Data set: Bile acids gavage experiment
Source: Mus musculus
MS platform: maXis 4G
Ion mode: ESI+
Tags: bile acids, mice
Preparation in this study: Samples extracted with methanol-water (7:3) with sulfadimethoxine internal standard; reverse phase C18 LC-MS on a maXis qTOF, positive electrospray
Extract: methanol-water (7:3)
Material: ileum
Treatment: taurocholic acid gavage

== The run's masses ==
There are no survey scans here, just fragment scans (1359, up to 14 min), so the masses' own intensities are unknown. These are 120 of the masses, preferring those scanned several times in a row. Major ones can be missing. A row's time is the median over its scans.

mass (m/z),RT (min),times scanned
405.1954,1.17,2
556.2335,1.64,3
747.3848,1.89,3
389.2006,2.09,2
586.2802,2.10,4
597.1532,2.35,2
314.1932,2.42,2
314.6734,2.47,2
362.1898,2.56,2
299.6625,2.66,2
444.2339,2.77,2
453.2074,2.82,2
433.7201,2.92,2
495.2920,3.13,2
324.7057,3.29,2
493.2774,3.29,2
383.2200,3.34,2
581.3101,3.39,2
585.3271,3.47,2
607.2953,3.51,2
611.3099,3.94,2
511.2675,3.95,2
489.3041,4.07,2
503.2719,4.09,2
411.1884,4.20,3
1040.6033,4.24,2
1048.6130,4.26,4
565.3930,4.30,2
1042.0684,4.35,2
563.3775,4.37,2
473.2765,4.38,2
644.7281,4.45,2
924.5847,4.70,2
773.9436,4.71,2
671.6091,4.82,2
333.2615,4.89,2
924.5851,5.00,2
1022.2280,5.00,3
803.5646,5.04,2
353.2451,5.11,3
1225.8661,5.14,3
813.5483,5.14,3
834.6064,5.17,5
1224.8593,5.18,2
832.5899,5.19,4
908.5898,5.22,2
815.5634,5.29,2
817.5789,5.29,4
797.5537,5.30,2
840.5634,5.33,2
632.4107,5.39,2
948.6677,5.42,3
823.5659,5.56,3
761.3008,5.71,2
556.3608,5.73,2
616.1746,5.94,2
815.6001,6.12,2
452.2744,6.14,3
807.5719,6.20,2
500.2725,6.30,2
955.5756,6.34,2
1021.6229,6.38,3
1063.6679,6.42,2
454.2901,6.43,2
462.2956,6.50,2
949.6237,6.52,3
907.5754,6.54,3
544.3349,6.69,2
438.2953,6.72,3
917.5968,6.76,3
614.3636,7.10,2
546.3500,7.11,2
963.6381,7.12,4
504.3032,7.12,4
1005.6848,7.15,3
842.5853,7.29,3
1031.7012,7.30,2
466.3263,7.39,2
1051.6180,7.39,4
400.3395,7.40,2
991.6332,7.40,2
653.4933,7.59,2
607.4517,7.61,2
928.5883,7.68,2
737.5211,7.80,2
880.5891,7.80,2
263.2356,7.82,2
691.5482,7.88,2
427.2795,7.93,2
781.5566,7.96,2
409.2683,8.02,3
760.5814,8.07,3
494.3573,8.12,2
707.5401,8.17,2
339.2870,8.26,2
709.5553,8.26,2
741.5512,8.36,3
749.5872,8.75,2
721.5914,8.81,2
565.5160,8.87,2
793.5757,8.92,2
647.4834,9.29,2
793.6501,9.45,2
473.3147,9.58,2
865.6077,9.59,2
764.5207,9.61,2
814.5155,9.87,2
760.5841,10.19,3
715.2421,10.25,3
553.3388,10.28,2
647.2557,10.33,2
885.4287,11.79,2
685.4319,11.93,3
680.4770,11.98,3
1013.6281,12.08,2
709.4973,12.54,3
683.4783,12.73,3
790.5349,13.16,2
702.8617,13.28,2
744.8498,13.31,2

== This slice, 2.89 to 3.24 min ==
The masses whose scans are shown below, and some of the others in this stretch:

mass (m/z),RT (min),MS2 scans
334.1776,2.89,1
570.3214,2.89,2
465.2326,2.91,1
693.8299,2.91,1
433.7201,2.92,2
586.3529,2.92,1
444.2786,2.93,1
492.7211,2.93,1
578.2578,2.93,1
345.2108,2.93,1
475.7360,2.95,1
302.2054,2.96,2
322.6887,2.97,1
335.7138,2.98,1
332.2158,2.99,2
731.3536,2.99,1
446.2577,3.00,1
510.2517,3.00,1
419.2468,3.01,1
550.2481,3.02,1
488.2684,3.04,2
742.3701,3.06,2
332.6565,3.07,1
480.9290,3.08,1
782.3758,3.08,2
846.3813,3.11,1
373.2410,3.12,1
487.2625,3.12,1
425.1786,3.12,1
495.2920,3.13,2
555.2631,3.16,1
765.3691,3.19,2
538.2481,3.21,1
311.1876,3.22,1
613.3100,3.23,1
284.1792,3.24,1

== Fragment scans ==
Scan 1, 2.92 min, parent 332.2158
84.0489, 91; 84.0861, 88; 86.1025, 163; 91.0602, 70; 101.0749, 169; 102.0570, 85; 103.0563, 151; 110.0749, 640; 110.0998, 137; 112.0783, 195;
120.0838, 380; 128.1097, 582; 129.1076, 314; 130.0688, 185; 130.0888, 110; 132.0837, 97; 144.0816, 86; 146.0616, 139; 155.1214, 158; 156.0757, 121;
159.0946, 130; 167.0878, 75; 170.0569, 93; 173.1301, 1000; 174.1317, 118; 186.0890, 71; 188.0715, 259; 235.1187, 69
The ion is C15H30N3O5+. This scan alone may not settle the call. Some main peaks are unassigned, so the spectrum may be mixed.

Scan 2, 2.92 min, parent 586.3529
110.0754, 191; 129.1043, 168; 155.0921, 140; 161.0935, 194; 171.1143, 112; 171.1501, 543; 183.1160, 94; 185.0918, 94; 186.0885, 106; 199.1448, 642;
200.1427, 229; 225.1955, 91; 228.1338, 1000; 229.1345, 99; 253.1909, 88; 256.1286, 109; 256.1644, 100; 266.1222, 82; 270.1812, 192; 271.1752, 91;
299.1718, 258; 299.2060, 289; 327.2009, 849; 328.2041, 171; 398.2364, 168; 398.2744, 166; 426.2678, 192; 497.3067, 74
Fragments with one fitting formula: 171.1501 C9H19N2O+, 155.0921 C6H11N4O+.

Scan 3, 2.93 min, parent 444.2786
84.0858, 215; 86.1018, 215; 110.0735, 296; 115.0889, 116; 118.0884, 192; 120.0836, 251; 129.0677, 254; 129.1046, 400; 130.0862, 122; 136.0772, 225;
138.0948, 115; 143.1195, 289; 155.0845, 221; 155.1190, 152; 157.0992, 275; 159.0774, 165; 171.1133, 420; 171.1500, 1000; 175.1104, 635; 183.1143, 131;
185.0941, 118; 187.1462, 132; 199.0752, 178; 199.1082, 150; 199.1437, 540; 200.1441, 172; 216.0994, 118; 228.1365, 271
Fragments with one fitting formula: 171.1500 C9H19N2O+.

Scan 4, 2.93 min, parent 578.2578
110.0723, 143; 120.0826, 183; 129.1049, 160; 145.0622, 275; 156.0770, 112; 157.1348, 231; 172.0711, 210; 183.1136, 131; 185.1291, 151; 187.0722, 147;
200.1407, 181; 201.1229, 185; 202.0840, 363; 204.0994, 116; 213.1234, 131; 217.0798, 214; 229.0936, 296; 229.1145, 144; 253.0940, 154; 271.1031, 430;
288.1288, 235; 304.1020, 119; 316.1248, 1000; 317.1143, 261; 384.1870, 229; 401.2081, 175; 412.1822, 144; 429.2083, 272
C22H40N7O9S+; most likely C22H39N7O9S as [M+H]+. No structure assigned. Estimated probability 0.82. Class: Polypeptides. This scan alone may not settle the call.
Peak formulas, by exact mass: 156.0770 = C6H10N3O2+ | 172.0711 = C6H10N3O3+ | 183.1136 = C9H15N2O2+ | 185.1291 = C9H17N2O2+ | 201.1229 = C9H17N2O3+ | 202.0840 = C8H8N7+ | 204.0994 = C8H10N7+ | 213.1234 = C10H17N2O3+ | 217.0798 = C12H13N2S+ | 229.0936 = C8H13N4O4+ | 229.1145 = C5H17N4O6+ | 253.0940 = C10H13N4O4+ | 316.1248 = C11H18N5O6+

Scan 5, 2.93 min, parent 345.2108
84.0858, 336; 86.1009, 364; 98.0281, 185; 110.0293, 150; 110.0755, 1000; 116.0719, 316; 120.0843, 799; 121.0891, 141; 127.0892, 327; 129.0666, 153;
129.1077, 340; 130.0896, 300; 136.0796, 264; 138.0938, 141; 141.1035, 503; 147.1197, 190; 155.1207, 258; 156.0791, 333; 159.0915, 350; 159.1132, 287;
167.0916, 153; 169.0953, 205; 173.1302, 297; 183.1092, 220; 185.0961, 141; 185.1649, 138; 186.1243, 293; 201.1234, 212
The ion is C15H29N4O5+. This scan alone may not settle the call. Some main peaks are unassigned, so the spectrum may be mixed.

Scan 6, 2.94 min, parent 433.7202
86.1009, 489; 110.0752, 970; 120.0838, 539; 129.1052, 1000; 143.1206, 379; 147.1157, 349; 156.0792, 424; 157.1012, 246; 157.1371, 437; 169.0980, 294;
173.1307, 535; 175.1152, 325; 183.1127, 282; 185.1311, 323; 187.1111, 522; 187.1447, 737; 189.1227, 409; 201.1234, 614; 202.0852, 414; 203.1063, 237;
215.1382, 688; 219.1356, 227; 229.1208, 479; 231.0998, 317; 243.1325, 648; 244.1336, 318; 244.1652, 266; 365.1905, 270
Fragments with one fitting formula: 157.1012 C12H13+.

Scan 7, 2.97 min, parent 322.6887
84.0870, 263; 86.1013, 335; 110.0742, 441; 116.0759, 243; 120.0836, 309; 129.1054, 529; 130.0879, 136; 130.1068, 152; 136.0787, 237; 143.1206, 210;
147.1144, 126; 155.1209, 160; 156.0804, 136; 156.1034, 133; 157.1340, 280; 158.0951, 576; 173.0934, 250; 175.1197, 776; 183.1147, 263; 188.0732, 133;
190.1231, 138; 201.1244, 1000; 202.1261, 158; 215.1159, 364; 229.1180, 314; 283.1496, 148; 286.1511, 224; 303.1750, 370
Unassigned.

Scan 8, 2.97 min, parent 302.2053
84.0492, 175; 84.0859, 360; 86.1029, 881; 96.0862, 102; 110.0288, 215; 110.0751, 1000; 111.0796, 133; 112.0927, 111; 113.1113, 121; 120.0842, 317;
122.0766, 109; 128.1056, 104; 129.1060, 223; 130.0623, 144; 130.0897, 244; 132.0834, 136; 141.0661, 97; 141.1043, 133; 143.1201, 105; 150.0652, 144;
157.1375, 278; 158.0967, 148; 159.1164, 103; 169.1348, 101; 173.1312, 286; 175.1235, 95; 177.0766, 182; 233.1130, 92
Unknown.

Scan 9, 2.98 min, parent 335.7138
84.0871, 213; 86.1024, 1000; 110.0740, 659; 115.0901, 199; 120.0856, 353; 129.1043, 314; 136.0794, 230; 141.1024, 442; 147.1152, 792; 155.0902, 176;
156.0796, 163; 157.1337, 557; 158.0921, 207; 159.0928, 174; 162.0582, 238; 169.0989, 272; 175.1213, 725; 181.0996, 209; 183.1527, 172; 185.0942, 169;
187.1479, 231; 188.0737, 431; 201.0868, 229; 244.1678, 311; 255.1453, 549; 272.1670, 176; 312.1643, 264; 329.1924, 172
No annotation.

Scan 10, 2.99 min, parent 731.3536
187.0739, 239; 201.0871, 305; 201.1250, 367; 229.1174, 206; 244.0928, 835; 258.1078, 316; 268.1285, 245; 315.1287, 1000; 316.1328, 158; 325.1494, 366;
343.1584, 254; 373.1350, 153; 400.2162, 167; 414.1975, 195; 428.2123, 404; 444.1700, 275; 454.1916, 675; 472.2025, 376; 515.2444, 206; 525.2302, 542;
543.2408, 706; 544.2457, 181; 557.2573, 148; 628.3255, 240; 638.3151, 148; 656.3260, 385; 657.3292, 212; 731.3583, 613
C30H51N8O13+; most likely C30H50N8O13 as [M+H]+. No structure assigned. Estimated probability 0.89.
Peak formulas, by exact mass: 187.0739 = C10H9N3O+• | 201.0871 = C8H13N2O4+ | 244.0928 = C9H14N3O5+ | 258.1078 = C10H16N3O5+ | 268.1285 = C12H18N3O4+ | 343.1584 = C9H23N6O8+ | 543.2408 = C22H35N6O10+ (C8H16N2O3 lost) | 628.3255 = C24H48N6O13+• | 638.3151 = C28H44N7O10+ (C2H7NO3 lost) | 656.3260 = C28H46N7O11+ (C2H5NO2 lost) | 731.3583 = C30H51N8O13+ (precursor)

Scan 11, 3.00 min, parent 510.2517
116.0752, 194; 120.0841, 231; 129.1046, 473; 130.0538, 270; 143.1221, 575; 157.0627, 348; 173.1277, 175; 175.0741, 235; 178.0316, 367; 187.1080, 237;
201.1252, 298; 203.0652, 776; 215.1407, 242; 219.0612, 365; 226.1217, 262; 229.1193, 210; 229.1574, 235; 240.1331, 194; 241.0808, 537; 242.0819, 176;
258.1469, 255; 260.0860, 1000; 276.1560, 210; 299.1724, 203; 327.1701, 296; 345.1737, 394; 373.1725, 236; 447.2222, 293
No annotation.

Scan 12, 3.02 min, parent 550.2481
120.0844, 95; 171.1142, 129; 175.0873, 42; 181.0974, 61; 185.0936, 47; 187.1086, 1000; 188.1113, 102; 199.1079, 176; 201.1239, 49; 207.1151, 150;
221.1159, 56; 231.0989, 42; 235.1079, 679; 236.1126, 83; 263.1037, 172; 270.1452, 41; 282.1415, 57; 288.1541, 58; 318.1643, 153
C25H36N5O9+; most likely C25H35N5O9 as [M+H]+. No structure assigned. Estimated probability 0.94.
Peak formulas, by exact mass: 175.0873 = C10H11N2O+ | 181.0974 = C9H13N2O2+ | 187.1086 = C8H15N2O3+ | 199.1079 = C9H15N2O3+ | 201.1239 = C9H17N2O3+ | 231.0989 = C9H15N2O5+ | 235.1079 = C12H15N2O3+ | 263.1037 = C13H15N2O4+ | 270.1452 = C12H20N3O4+ | 282.1415 = C8H20N5O6+
Chance of each structure for C25H35N5O9 [M+H]+: CC(NC(=O)C1CCCN1C(=O)C(NC(=O)C(Cc1ccccc1)NC(=O)C(N)CC(=O)O)C(C)O)C(=O)O (in silico), p=0.21 | none of these, p=0.79

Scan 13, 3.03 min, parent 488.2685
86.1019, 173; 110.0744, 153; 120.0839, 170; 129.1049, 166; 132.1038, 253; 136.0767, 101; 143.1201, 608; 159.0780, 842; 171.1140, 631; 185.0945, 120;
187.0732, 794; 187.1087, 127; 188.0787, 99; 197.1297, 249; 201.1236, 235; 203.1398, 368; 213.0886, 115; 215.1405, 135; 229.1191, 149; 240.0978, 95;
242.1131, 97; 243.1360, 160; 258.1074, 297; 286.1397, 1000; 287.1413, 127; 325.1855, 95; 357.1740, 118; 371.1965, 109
Fragments with one fitting formula: 136.0767 C8H10NO+.

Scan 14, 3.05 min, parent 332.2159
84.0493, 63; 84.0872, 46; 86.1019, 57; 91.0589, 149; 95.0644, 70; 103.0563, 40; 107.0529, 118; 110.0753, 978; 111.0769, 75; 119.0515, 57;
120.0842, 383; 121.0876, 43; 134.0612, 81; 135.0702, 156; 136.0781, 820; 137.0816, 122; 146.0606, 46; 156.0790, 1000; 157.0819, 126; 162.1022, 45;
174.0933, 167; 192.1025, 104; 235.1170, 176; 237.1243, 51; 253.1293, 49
The ion is C15H30N3O5+. This scan alone may not settle the call. Some main peaks are unassigned, so the spectrum may be mixed.

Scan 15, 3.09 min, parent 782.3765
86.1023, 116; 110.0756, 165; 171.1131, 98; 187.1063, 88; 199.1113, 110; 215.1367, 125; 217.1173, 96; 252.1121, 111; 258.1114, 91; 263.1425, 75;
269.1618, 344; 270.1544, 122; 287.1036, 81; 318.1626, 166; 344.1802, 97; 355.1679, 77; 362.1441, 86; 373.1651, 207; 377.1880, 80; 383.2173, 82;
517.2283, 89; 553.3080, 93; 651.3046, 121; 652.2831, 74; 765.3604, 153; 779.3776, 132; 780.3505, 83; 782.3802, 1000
Fragments with one fitting formula: 171.1131 C8H15N2O2+.

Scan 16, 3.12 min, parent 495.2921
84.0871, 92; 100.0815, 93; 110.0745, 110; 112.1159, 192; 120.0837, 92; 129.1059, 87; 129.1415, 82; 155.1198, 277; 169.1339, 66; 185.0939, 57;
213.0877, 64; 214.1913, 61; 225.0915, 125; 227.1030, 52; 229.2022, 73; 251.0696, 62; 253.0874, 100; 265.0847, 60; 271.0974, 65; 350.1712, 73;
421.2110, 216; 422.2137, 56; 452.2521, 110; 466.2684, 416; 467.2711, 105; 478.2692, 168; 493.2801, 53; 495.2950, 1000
Tentative composition C28H39N4O4+. This scan alone may not settle the call.

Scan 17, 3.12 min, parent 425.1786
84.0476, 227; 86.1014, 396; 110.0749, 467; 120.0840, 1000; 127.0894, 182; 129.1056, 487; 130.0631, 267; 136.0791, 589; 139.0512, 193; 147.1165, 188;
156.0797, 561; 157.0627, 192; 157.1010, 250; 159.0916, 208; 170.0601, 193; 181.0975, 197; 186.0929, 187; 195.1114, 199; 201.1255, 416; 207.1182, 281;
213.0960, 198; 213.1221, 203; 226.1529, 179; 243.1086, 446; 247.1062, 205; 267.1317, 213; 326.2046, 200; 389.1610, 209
Losses from the precursor: 2 H2O to 389.1610. Fragments with one fitting formula: 159.0916 C10H11N2+, 157.1010 C12H13+, 147.1165 C11H15+. Possible markers: 159.0916 (tryptophan immonium).

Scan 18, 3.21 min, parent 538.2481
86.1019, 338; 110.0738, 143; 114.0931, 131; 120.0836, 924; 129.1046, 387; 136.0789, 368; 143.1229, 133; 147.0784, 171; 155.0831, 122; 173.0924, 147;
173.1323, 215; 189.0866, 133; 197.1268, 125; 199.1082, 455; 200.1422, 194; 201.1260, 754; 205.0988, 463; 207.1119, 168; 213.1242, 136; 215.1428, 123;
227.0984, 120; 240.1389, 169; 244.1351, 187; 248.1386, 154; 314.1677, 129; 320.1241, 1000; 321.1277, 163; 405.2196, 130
Fragments with one fitting formula: 173.1323 C13H17+, 173.0924 C7H13N2O3+.

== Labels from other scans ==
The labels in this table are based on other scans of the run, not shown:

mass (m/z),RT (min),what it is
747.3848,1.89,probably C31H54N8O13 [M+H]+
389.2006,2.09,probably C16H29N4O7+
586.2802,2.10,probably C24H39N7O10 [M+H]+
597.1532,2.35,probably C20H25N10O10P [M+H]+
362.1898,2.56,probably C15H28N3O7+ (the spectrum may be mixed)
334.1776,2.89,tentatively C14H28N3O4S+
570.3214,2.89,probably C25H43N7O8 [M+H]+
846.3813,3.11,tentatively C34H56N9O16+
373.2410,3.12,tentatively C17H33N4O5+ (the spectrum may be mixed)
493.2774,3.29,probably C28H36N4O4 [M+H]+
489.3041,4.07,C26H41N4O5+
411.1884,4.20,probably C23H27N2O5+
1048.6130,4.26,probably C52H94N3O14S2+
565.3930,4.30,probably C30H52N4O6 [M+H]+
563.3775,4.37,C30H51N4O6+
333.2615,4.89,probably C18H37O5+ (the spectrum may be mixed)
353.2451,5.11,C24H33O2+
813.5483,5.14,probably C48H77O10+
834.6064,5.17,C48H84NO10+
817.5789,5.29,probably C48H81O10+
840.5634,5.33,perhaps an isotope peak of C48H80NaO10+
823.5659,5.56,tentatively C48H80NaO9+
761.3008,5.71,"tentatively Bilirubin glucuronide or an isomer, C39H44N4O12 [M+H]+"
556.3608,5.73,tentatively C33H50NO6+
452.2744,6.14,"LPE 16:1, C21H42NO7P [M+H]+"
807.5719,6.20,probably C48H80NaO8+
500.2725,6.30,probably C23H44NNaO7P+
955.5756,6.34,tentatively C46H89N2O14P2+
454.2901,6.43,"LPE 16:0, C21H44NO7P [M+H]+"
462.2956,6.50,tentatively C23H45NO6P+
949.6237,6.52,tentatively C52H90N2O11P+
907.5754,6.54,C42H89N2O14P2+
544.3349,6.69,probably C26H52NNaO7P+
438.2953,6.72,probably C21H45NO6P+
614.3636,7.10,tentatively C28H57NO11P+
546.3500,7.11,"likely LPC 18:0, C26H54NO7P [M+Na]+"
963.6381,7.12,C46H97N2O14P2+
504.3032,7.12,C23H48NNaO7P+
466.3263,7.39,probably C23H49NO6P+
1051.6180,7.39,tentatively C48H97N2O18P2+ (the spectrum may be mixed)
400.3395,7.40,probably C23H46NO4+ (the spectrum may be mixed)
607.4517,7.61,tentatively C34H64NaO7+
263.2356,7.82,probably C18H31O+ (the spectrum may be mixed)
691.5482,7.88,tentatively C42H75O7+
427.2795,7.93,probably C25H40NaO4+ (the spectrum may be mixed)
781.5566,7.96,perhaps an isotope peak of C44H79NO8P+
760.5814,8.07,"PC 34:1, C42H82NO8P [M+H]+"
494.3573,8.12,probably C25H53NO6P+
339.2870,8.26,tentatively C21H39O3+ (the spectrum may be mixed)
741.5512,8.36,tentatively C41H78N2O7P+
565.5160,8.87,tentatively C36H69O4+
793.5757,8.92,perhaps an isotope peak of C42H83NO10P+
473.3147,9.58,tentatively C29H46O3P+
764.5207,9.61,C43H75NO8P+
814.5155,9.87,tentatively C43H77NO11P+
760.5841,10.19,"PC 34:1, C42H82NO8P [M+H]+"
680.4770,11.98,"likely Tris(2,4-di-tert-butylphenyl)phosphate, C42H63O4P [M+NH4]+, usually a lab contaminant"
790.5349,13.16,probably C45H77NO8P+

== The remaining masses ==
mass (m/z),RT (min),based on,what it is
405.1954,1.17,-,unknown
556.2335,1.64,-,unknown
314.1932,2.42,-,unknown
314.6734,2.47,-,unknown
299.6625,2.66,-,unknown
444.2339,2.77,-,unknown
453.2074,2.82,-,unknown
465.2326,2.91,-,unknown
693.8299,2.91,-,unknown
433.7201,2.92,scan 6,unknown
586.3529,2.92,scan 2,unknown
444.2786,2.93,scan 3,unknown
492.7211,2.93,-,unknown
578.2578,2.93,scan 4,probably C22H39N7O9S [M+H]+
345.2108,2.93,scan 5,probably C15H29N4O5+ (the spectrum may be mixed)
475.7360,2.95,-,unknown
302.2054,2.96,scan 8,unknown
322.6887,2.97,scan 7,unknown
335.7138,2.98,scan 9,unknown
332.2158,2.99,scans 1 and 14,probably C15H30N3O5+ (the spectrum may be mixed)
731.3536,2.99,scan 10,probably C30H50N8O13 [M+H]+
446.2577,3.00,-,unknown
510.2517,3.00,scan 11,unknown
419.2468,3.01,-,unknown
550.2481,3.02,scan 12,probably C25H35N5O9 [M+H]+
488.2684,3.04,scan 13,unknown
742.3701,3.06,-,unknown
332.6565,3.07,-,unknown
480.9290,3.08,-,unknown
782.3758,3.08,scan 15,unknown
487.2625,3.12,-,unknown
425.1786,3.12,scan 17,unknown
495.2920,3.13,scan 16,tentatively C28H39N4O4+
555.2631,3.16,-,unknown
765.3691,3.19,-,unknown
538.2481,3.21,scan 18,unknown
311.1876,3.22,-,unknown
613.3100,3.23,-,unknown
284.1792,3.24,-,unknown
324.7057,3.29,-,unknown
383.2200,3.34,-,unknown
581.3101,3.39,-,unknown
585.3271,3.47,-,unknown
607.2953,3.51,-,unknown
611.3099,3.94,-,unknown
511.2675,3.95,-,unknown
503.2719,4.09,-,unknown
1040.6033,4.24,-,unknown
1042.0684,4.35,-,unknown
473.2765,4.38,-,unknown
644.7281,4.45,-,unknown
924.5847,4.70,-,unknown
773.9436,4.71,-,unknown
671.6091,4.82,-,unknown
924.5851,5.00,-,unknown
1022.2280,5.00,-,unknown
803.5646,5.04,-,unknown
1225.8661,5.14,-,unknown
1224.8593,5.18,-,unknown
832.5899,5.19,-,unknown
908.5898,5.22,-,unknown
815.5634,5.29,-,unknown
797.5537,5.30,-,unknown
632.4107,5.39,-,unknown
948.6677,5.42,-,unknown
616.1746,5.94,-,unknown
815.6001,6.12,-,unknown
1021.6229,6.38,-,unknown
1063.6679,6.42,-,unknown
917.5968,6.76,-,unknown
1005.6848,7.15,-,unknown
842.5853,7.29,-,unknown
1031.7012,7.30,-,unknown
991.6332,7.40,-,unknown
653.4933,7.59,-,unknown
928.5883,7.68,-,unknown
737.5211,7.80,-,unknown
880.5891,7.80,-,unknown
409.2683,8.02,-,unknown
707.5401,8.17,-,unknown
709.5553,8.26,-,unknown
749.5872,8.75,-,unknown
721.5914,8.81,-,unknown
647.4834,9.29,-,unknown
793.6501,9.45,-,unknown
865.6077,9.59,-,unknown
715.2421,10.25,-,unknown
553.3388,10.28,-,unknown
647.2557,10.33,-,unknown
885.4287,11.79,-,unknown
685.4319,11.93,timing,"probably [M+Na]+ of the molecule that gives 680.4770 (likely Tris(2,4-di-tert-butylphenyl)phosphate), usually a lab contaminant"
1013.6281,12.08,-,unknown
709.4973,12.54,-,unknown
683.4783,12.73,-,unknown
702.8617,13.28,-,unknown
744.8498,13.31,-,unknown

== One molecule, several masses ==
- At 11.98 min, 2 masses probably come from one molecule, likely Tris(2,4-di-tert-butylphenyl)phosphate (C42H63O4P), usually a lab contaminant: 680.4770 [M+NH4]+ and 685.4319 [M+Na]+.